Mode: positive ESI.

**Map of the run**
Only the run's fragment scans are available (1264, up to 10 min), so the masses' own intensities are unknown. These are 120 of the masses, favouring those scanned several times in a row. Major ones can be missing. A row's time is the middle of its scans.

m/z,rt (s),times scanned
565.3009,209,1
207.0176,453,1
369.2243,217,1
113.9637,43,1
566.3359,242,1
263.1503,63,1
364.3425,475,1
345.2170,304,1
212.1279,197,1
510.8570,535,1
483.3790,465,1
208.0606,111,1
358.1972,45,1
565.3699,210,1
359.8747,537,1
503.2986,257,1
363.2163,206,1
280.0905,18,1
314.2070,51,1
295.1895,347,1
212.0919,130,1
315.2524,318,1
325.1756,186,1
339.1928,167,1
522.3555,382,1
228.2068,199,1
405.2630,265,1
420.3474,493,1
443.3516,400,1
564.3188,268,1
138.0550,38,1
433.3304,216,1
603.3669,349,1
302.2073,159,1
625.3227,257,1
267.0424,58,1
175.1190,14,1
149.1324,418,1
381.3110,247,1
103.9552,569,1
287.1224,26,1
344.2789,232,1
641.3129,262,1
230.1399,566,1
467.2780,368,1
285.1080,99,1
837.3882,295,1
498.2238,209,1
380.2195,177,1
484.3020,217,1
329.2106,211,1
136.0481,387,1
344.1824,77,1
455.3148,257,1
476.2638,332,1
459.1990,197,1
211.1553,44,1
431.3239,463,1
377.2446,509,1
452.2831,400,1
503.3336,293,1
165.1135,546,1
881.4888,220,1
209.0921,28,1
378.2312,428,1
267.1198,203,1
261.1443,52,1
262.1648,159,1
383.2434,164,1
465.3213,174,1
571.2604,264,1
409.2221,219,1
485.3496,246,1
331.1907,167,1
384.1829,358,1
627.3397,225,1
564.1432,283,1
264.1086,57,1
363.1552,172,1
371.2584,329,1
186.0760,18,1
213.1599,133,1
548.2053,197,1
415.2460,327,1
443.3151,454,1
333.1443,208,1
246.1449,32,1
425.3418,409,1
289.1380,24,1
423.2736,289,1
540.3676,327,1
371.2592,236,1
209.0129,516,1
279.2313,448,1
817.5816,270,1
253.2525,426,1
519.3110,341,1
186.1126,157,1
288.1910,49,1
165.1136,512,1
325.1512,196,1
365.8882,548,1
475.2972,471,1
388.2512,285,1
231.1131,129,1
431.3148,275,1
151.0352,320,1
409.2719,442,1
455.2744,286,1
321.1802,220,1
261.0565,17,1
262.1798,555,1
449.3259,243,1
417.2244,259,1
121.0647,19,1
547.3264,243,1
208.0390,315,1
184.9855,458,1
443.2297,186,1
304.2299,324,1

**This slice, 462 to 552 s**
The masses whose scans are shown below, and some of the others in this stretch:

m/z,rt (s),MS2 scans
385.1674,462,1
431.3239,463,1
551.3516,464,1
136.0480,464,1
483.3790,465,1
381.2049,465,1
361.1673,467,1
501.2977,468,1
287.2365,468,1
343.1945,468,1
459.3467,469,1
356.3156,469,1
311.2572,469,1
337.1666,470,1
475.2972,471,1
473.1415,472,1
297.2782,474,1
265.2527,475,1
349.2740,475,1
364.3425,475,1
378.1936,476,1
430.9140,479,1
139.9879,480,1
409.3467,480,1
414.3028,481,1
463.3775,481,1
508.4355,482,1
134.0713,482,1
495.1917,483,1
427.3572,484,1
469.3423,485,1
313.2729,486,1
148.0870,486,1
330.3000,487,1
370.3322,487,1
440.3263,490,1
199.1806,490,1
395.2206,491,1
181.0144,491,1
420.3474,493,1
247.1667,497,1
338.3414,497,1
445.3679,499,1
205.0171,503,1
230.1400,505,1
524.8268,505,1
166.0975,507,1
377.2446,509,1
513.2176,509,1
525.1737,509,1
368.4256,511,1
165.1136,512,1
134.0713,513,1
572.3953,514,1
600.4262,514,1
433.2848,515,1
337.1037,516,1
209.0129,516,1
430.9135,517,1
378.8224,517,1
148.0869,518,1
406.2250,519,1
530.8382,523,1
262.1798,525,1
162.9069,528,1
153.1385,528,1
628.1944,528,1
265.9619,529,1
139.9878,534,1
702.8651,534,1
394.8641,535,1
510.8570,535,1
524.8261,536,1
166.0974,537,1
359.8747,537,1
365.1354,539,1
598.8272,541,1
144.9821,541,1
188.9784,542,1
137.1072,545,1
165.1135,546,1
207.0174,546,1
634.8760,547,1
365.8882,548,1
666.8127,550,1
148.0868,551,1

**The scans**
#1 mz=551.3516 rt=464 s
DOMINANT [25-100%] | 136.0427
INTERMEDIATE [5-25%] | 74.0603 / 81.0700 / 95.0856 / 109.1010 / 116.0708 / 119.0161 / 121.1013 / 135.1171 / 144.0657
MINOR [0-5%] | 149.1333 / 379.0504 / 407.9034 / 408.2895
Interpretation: Best ion formula, uncertain: C30H51N2O5S+. Estimated probability 0.66.
Peak assignments:
- 74.0603 C3H8NO+
- 81.0700 C6H9+
- 95.0856 C7H11+
- 109.1010 C8H13+
- 116.0708 C5H10NO2+
- 119.0161 C4H7O2S+
- 121.1013 C9H13+
- 135.1171 C10H15+
- 136.0427 C4H10NO2S+
- 144.0657 C6H10NO3+
- 149.1333 C11H17+
- 408.2895 C27H38NO2+

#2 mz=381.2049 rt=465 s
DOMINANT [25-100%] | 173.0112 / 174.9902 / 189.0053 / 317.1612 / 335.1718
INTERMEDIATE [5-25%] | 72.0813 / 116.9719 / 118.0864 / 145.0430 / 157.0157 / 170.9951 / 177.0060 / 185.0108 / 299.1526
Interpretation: Small ions: 118.0864 C5H12NO2+, 72.0813 C4H10N+.

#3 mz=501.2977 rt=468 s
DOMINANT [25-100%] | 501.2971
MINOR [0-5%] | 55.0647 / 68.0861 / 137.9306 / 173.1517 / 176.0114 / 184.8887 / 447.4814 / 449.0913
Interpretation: Best ion formula, uncertain: C31H42NaO4+. Another ion of the same compound would help confirm this.

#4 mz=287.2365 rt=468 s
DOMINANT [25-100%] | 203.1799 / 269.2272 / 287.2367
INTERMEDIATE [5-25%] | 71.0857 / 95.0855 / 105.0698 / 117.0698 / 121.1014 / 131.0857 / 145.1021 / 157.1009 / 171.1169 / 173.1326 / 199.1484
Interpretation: Composition C20H31O+; not identified further. Estimated probability 1.00.
Peak assignments:
- 71.0857 C5H11+
- 95.0855 C7H11+
- 105.0698 C8H9+
- 117.0698 C9H9+
- 121.1014 C9H13+
- 131.0857 C10H11+
- 145.1021 C11H13+
- 157.1009 C12H13+
- 171.1169 C13H15+
- 173.1326 C13H17+
- 199.1484 C15H19+ loss of C5H12O
- 203.1799 C15H23+ loss of C5H8O
- 269.2272 C20H29+ loss of H2O
- 287.2367 C20H31O+ precursor

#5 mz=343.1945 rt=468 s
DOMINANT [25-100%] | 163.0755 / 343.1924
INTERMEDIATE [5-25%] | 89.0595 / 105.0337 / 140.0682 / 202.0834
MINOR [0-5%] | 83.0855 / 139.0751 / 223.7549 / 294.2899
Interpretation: Small ions: 89.0595 C4H9O2+, 83.0855 C6H11+. Often a marker: 89.0595 (polyethylene glycol unit); isomers are possible.

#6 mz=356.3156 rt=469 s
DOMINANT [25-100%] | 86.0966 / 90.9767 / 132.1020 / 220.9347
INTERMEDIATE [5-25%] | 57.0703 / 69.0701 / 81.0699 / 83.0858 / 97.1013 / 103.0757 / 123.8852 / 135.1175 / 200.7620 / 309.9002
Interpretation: C21H42NO3+; most likely C21H41NO3 as [M+H]+. No structure assigned. Estimated probability 0.98. Likely class: Carboxylic acids and derivatives.
Peak assignments:
- 57.0703 C4H9+
- 69.0701 C5H9+
- 81.0699 C6H9+
- 83.0858 C6H11+
- 86.0966 C5H12N+
- 97.1013 C7H13+
- 103.0757 C5H11O2+
- 132.1020 C6H14NO2+
- 135.1175 C10H15+

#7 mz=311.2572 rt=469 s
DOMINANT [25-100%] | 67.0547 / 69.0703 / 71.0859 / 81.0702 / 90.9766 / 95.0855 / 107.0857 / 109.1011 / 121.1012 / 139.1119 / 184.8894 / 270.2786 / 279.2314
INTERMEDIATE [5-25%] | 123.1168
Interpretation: Composition C19H35O3+; not identified further. Estimated probability 1.00. Likely class: Fatty Acyls.
Peak assignments:
- 67.0547 C5H7+
- 69.0703 C5H9+
- 71.0859 C5H11+
- 81.0702 C6H9+
- 95.0855 C7H11+
- 107.0857 C8H11+
- 109.1011 C8H13+
- 121.1012 C9H13+
- 123.1168 C9H15+
- 139.1119 C9H15O+
- 279.2314 C18H31O2+ loss of CH4O

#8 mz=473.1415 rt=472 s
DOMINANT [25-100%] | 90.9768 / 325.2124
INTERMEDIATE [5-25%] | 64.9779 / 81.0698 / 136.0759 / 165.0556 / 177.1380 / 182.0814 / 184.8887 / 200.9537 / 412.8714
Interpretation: Small ions: 136.0759 C8H10NO+, 81.0698 C6H9+. Often a marker: 136.0759 (tyrosine immonium); isomers are possible.

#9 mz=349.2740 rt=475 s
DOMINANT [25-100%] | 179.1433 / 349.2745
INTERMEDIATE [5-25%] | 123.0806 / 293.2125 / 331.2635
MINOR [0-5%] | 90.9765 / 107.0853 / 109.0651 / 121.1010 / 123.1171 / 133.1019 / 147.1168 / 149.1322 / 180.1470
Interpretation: Composition C22H37O3+; not identified further. Estimated probability 0.99.
Peak assignments:
- 123.0806 C8H11O+
- 179.1433 C12H19O+
- 293.2125 C18H29O3+ loss of C4H8
- 331.2635 C22H35O2+ loss of H2O
- 349.2745 C22H37O3+ precursor

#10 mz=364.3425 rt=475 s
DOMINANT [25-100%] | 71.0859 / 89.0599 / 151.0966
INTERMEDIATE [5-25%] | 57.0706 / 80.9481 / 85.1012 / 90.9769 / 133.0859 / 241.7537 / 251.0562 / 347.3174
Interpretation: [M+NH4]+ of C20H42O4; a weak lead is 2-[2-(2-tetradecoxyethoxy)ethoxy]ethanol, CCCCCCCCCCCCCCOCCOCCOCCO or something close to it. Estimated probability 0.52. Likely class: Organooxygen compounds.
Peak assignments:
- 57.0706 C4H9+
- 71.0859 C5H11+
- 85.1012 C6H13+
- 151.0966 C6H15O4+
- 347.3174 C20H43O4+ loss of NH3
Chance of each structure for C20H42O4 [M+NH4]+:
- 2-[2-(2-tetradecoxyethoxy)ethoxy]ethanol, CCCCCCCCCCCCCCOCCOCCOCCO, p=0.35
- not listed, p=0.65

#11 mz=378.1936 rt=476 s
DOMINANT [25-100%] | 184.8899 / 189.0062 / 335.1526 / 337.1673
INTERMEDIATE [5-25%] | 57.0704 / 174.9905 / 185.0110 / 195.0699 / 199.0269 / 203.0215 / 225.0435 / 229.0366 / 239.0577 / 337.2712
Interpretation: Likely metal adduct ion. Estimated probability 0.69.

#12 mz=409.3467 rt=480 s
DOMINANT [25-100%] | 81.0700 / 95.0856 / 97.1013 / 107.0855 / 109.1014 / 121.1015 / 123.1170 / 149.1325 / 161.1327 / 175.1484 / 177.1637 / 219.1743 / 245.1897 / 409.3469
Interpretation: Composition C29H45O+; not identified further. Estimated probability 1.00.
Peak assignments:
- 81.0700 C6H9+
- 95.0856 C7H11+
- 97.1013 C7H13+
- 107.0855 C8H11+
- 109.1014 C8H13+
- 121.1015 C9H13+
- 123.1170 C9H15+
- 149.1325 C11H17+
- 161.1327 C12H17+
- 175.1484 C13H19+
- 177.1637 C13H21+
- 219.1743 C15H23O+
- 245.1897 C17H25O+
- 409.3469 C29H45O+ precursor

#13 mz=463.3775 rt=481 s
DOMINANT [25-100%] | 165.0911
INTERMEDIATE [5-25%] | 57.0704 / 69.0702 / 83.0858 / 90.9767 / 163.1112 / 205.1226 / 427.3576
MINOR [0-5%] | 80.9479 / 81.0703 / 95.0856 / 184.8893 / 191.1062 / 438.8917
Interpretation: [M+H]+ of C29H50O4; a weak lead is Cc1c(C)c2c(c(C)c1O)CCC(C)(CCCC(C)CCCC(C)(O)CCCC(C)(C)O)O2 or something close to it. Estimated probability 0.52.
Peak assignments:
- 57.0704 C4H9+
- 69.0702 C5H9+
- 81.0703 C6H9+
- 83.0858 C6H11+
- 95.0856 C7H11+
- 163.1112 C11H15O+
- 165.0911 C10H13O2+
- 205.1226 C13H17O2+
- 427.3576 C29H47O2+ loss of 2 H2O
Chance of each structure for C29H50O4 [M+H]+:
- Cc1c(C)c2c(c(C)c1O)CCC(C)(CCCC(C)CCCC(C)(O)CCCC(C)(C)O)O2, p=0.39
- Cc1c(C)c2c(c(C)c1O)CCC(C)(CCCC(C)CC(O)CC(C)CCCC(C)(C)O)O2, p=0.06
- not listed, p=0.55

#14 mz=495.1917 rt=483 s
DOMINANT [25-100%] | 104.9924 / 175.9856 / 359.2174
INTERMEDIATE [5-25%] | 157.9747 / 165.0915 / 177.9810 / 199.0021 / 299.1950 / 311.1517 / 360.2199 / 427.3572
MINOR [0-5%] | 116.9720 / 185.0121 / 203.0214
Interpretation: Small ions: 165.0915 C10H13O2+.

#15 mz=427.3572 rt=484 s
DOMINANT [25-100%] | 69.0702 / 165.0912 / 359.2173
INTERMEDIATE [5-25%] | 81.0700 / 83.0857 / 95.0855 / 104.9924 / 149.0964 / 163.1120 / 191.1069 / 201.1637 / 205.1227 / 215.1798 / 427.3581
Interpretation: Comes out with scan 13, and together they fit one molecule, C29H50O4, as [M+H]+ there and [M+H-2H2O]+ here. So this ion is probably C29H47O2+.
Peak assignments:
- 69.0702 C5H9+
- 81.0700 C6H9+
- 83.0857 C6H11+
- 95.0855 C7H11+
- 149.0964 C10H13O+
- 163.1120 C11H15O+
- 165.0912 C10H13O2+
- 191.1069 C12H15O2+
- 201.1637 C15H21+
- 205.1227 C13H17O2+
- 215.1798 C16H23+
- 427.3581 C29H47O2+ precursor

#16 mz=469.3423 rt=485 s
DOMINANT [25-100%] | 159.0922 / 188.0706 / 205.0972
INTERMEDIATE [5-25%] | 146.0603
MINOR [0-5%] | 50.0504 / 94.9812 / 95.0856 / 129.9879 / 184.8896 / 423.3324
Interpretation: C29H45N2O3+; most likely C29H44N2O3 as [M+H]+. No structure assigned. Estimated probability 0.98. Likely class: Carboxylic acids and derivatives.
Peak assignments:
- 146.0603 C9H8NO+
- 159.0922 C10H11N2+
- 188.0706 C11H10NO2+
- 205.0972 C11H13N2O2+

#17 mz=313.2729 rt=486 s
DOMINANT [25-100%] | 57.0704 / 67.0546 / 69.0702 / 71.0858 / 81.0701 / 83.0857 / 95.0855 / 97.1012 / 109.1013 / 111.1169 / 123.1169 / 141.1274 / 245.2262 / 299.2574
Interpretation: Composition C19H37O3+; not identified further. Estimated probability 1.00. Likely class: Fatty Acyls.
Peak assignments:
- 57.0704 C4H9+
- 67.0546 C5H7+
- 69.0702 C5H9+
- 71.0858 C5H11+
- 81.0701 C6H9+
- 83.0857 C6H11+
- 95.0855 C7H11+
- 97.1012 C7H13+
- 109.1013 C8H13+
- 111.1169 C8H15+
- 123.1169 C9H15+
- 141.1274 C9H17O+
- 245.2262 C18H29+
- 299.2574 C18H35O3+ loss of CH2

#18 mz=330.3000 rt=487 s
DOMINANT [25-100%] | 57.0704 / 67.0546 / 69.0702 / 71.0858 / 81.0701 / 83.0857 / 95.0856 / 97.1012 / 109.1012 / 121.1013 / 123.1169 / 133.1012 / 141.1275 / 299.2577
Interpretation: Composition C19H40NO3+; not identified further. Estimated probability 1.00.
Peak assignments:
- 57.0704 C4H9+
- 67.0546 C5H7+
- 69.0702 C5H9+
- 71.0858 C5H11+
- 81.0701 C6H9+
- 83.0857 C6H11+
- 95.0856 C7H11+
- 97.1012 C7H13+
- 109.1012 C8H13+
- 121.1013 C9H13+
- 123.1169 C9H15+
- 133.1012 C10H13+
- 141.1275 C9H17O+
- 299.2577 C18H35O3+ loss of CH5N

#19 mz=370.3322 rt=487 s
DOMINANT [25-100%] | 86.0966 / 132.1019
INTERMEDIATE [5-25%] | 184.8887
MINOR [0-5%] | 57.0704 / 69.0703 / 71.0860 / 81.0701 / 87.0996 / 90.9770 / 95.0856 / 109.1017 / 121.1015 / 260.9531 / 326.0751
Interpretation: C22H44NO3+; most likely C22H43NO3 as [M+H]+. No structure assigned. Estimated probability 0.99. Likely class: Carboxylic acids and derivatives.
Peak assignments:
- 86.0966 C5H12N+
- 132.1019 C6H14NO2+

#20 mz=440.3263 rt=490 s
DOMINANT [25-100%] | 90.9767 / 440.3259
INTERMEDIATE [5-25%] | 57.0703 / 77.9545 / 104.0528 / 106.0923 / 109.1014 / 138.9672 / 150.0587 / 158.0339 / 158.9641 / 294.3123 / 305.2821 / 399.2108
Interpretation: Small ions: 109.1014 C8H13+, 57.0703 C4H9+.

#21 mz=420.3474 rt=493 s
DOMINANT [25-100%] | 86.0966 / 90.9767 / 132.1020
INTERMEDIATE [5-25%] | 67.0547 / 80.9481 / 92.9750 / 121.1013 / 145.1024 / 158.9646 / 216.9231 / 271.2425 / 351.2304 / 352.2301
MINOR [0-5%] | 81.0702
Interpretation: Small ions: 132.1020 C6H14NO2+, 121.1013 C9H13+, 86.0966 C5H12N+, 67.0547 C5H7+. Often a marker: 86.0966 (leucine or isoleucine immonium); isomers are possible.

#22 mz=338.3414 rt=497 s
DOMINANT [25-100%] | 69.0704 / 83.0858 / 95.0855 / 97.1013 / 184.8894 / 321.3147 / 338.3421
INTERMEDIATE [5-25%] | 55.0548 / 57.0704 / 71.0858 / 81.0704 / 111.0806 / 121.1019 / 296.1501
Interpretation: Composition C22H44NO+; not identified further. Estimated probability 0.94.
Peak assignments:
- 55.0548 C4H7+
- 57.0704 C4H9+
- 69.0704 C5H9+
- 71.0858 C5H11+
- 81.0704 C6H9+
- 83.0858 C6H11+
- 95.0855 C7H11+
- 97.1013 C7H13+
- 111.0806 C7H11O+
- 121.1019 C9H13+
- 321.3147 C22H41O+ loss of NH3
- 338.3421 C22H44NO+ precursor

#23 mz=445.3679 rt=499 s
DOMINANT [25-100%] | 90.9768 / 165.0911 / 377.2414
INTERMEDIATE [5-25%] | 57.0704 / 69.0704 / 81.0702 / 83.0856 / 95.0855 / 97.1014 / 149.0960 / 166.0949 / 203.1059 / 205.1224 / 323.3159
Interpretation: C29H49O3+; most likely C29H48O3 as [M+H]+. No structure assigned. Estimated probability 0.72. Likely class: Prenol lipids.
Peak assignments:
- 57.0704 C4H9+
- 69.0704 C5H9+
- 81.0702 C6H9+
- 83.0856 C6H11+
- 95.0855 C7H11+
- 97.1014 C7H13+
- 149.0960 C10H13O+
- 165.0911 C10H13O2+
- 203.1059 C13H15O2+
- 205.1224 C13H17O2+
Chance of each structure for C29H48O3 [M+H]+:
- Cc1c(C)c2c(c(C)c1O)CC(=O)C(C)(CCCC(C)CCCC(C)CCCC(C)C)O2, p=0.13
- Cc1c(C)c2c(c(C)c1O)CCC(C)(CCCC(C)CCCC(C)CCCC1(C)CO1)O2 (in silico), p=0.03
- not listed, p=0.84

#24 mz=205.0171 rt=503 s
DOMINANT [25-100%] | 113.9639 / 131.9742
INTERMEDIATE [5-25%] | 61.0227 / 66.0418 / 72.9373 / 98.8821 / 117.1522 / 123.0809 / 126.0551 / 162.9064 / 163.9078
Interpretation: Likely inorganic or metal-containing ion. Estimated probability 0.80.

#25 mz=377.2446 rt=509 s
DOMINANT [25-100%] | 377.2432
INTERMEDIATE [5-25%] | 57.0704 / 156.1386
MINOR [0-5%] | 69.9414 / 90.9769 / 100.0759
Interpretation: Small ions: 156.1386 C9H18NO+, 100.0759 C5H10NO+, 57.0704 C4H9+.

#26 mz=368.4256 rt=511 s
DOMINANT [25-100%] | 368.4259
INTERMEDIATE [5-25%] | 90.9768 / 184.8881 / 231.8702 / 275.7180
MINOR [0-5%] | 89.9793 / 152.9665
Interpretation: Best ion formula, uncertain: C25H54N+.

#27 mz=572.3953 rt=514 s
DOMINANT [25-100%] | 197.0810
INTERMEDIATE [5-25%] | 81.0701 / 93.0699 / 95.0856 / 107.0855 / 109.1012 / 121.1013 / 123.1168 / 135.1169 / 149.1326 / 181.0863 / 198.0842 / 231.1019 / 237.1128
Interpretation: C34H54NO6+; most likely C34H50O6 as [M+NH4]+. No structure assigned. Estimated probability 0.85.
Peak assignments:
- 81.0701 C6H9+
- 93.0699 C7H9+
- 95.0856 C7H11+
- 107.0855 C8H11+
- 109.1012 C8H13+
- 121.1013 C9H13+
- 123.1168 C9H15+
- 135.1169 C10H15+
- 149.1326 C11H17+
- 181.0863 C10H13O3+
- 197.0810 C10H13O4+
- 231.1019 C14H15O3+
- 237.1128 C13H17O4+

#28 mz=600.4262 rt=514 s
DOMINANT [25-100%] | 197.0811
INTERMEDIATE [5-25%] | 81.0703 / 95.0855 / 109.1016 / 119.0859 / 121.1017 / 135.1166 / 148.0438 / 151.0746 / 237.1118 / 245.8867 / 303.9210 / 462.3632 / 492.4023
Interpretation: Best ion formula, uncertain: C36H58NO6+. Estimated probability 0.69.
Peak assignments:
- 81.0703 C6H9+
- 95.0855 C7H11+
- 109.1016 C8H13+
- 119.0859 C9H11+
- 121.1017 C9H13+
- 135.1166 C10H15+
- 151.0746 C9H11O2+
- 197.0811 C10H13O4+
- 237.1118 C13H17O4+

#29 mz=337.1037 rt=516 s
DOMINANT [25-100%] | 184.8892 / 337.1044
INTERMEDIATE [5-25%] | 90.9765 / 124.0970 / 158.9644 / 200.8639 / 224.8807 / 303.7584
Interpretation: Best ion formula, uncertain: C18H18NaO5+. Another ion of the same compound would help confirm this. Much of the strong signal is not assigned to this ion.

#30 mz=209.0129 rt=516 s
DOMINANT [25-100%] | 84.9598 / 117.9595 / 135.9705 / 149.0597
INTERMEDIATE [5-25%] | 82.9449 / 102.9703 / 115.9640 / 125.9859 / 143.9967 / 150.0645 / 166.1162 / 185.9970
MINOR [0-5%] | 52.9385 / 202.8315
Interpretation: Likely inorganic or metal-containing ion. Estimated probability 0.80.

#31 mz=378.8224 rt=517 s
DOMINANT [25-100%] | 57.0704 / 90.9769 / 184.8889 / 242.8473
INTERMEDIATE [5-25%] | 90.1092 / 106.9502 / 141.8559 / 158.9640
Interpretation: Likely inorganic or metal-containing ion. Estimated probability 0.80.

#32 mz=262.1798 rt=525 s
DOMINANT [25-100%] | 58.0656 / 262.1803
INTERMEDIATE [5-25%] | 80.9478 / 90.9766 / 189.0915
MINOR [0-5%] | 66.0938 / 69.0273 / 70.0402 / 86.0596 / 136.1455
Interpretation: Composition C16H24NO2+; not identified further. Estimated probability 0.99.
Peak assignments:
- 58.0656 C3H8N+
- 86.0596 C4H8NO+
- 189.0915 C12H13O2+ loss of C4H11N
- 262.1803 C16H24NO2+ precursor

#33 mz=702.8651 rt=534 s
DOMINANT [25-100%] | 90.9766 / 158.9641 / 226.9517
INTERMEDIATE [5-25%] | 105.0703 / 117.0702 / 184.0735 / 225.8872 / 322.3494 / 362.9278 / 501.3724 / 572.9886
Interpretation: Small ions: 117.0702 C9H9+, 105.0703 C8H9+.

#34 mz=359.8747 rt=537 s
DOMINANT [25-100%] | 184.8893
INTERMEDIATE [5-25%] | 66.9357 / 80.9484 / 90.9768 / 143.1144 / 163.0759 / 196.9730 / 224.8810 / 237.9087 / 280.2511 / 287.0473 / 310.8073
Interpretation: Likely inorganic or metal-containing ion. Estimated probability 0.80.

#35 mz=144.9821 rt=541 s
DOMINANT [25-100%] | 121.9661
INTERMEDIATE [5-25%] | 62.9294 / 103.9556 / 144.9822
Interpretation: Likely inorganic or metal-containing ion. Estimated probability 0.80.

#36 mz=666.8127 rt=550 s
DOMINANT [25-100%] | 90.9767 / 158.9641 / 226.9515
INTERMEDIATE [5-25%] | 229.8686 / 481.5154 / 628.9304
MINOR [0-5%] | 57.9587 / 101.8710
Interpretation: Likely inorganic or metal-containing ion. Estimated probability 0.80.

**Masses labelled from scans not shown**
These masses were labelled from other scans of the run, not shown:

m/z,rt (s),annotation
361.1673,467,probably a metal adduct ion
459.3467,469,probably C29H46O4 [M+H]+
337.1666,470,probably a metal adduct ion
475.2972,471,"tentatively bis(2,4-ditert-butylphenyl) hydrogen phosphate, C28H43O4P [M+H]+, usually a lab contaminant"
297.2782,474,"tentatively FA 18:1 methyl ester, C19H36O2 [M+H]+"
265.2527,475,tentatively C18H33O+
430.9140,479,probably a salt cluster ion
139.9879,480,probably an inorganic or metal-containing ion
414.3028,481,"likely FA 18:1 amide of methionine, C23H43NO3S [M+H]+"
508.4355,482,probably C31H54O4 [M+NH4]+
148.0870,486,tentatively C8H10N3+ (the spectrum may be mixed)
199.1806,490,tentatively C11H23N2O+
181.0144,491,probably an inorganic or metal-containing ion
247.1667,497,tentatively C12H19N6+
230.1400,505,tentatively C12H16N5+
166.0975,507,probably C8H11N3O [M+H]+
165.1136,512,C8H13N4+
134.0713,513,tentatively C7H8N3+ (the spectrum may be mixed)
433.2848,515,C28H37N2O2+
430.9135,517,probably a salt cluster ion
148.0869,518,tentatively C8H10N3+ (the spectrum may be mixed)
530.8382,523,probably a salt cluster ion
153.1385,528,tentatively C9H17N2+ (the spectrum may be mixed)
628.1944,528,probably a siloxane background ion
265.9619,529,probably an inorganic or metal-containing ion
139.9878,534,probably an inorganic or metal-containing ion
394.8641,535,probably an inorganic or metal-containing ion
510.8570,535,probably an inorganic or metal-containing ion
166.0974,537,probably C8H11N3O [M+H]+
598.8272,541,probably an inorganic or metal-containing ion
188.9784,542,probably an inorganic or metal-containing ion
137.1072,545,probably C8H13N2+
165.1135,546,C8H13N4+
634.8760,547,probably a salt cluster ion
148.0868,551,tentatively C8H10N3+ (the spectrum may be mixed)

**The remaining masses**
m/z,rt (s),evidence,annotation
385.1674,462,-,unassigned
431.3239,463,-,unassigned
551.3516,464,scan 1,tentatively C30H51N2O5S+
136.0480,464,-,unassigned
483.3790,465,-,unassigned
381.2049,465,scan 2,unassigned
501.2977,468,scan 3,tentatively C31H42NaO4+
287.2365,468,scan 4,C20H31O+
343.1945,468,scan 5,unassigned
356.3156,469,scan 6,probably C21H41NO3 [M+H]+
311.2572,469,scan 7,C19H35O3+
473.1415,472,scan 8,unassigned
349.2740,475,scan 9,C22H37O3+
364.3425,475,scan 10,"tentatively 2-[2-(2-tetradecoxyethoxy)ethoxy]ethanol or an isomer, C20H42O4 [M+NH4]+, usually a lab contaminant"
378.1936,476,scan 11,probably a metal adduct ion
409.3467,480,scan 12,C29H45O+
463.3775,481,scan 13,"tentatively Cc1c(C)c2c(c(C)c1O)CCC(C)(CCCC(C)CCCC(C)(O)CCCC(C)(C)O)O2 or an isomer, C29H50O4 [M+H]+"
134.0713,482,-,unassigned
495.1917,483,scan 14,unassigned
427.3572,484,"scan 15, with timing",probably [M+H-2H2O]+ of the molecule that gives 463.3775 (C29H50O4)
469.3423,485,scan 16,probably C29H44N2O3 [M+H]+
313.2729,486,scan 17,C19H37O3+
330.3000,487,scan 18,C19H40NO3+
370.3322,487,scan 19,probably C22H43NO3 [M+H]+
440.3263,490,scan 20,unassigned
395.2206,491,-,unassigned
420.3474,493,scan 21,unassigned
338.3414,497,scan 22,C22H44NO+
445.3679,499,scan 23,probably C29H48O3 [M+H]+
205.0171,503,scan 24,probably an inorganic or metal-containing ion
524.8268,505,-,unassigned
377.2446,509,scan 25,unassigned
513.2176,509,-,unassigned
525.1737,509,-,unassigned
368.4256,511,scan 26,tentatively C25H54N+
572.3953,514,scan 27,probably C34H50O6 [M+NH4]+
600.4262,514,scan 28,tentatively C36H58NO6+
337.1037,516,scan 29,tentatively C18H18NaO5+ (the spectrum may be mixed)
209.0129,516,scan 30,probably an inorganic or metal-containing ion
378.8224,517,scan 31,probably an inorganic or metal-containing ion
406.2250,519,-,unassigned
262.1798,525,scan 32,C16H24NO2+
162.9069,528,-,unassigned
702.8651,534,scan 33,unassigned
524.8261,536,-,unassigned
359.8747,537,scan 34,probably an inorganic or metal-containing ion
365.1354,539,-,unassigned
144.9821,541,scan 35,probably an inorganic or metal-containing ion
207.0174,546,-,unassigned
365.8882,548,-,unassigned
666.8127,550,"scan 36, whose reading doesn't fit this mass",unassigned

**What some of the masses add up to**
- At 481 s, 2 masses probably come from one molecule, tentatively Cc1c(C)c2c(c(C)c1O)CCC(C)(CCCC(C)CCCC(C)(O)CCCC(C)(C)O)O2 or an isomer (C29H50O4): 463.3775 [M+H]+ and 427.3572 [M+H-2H2O]+.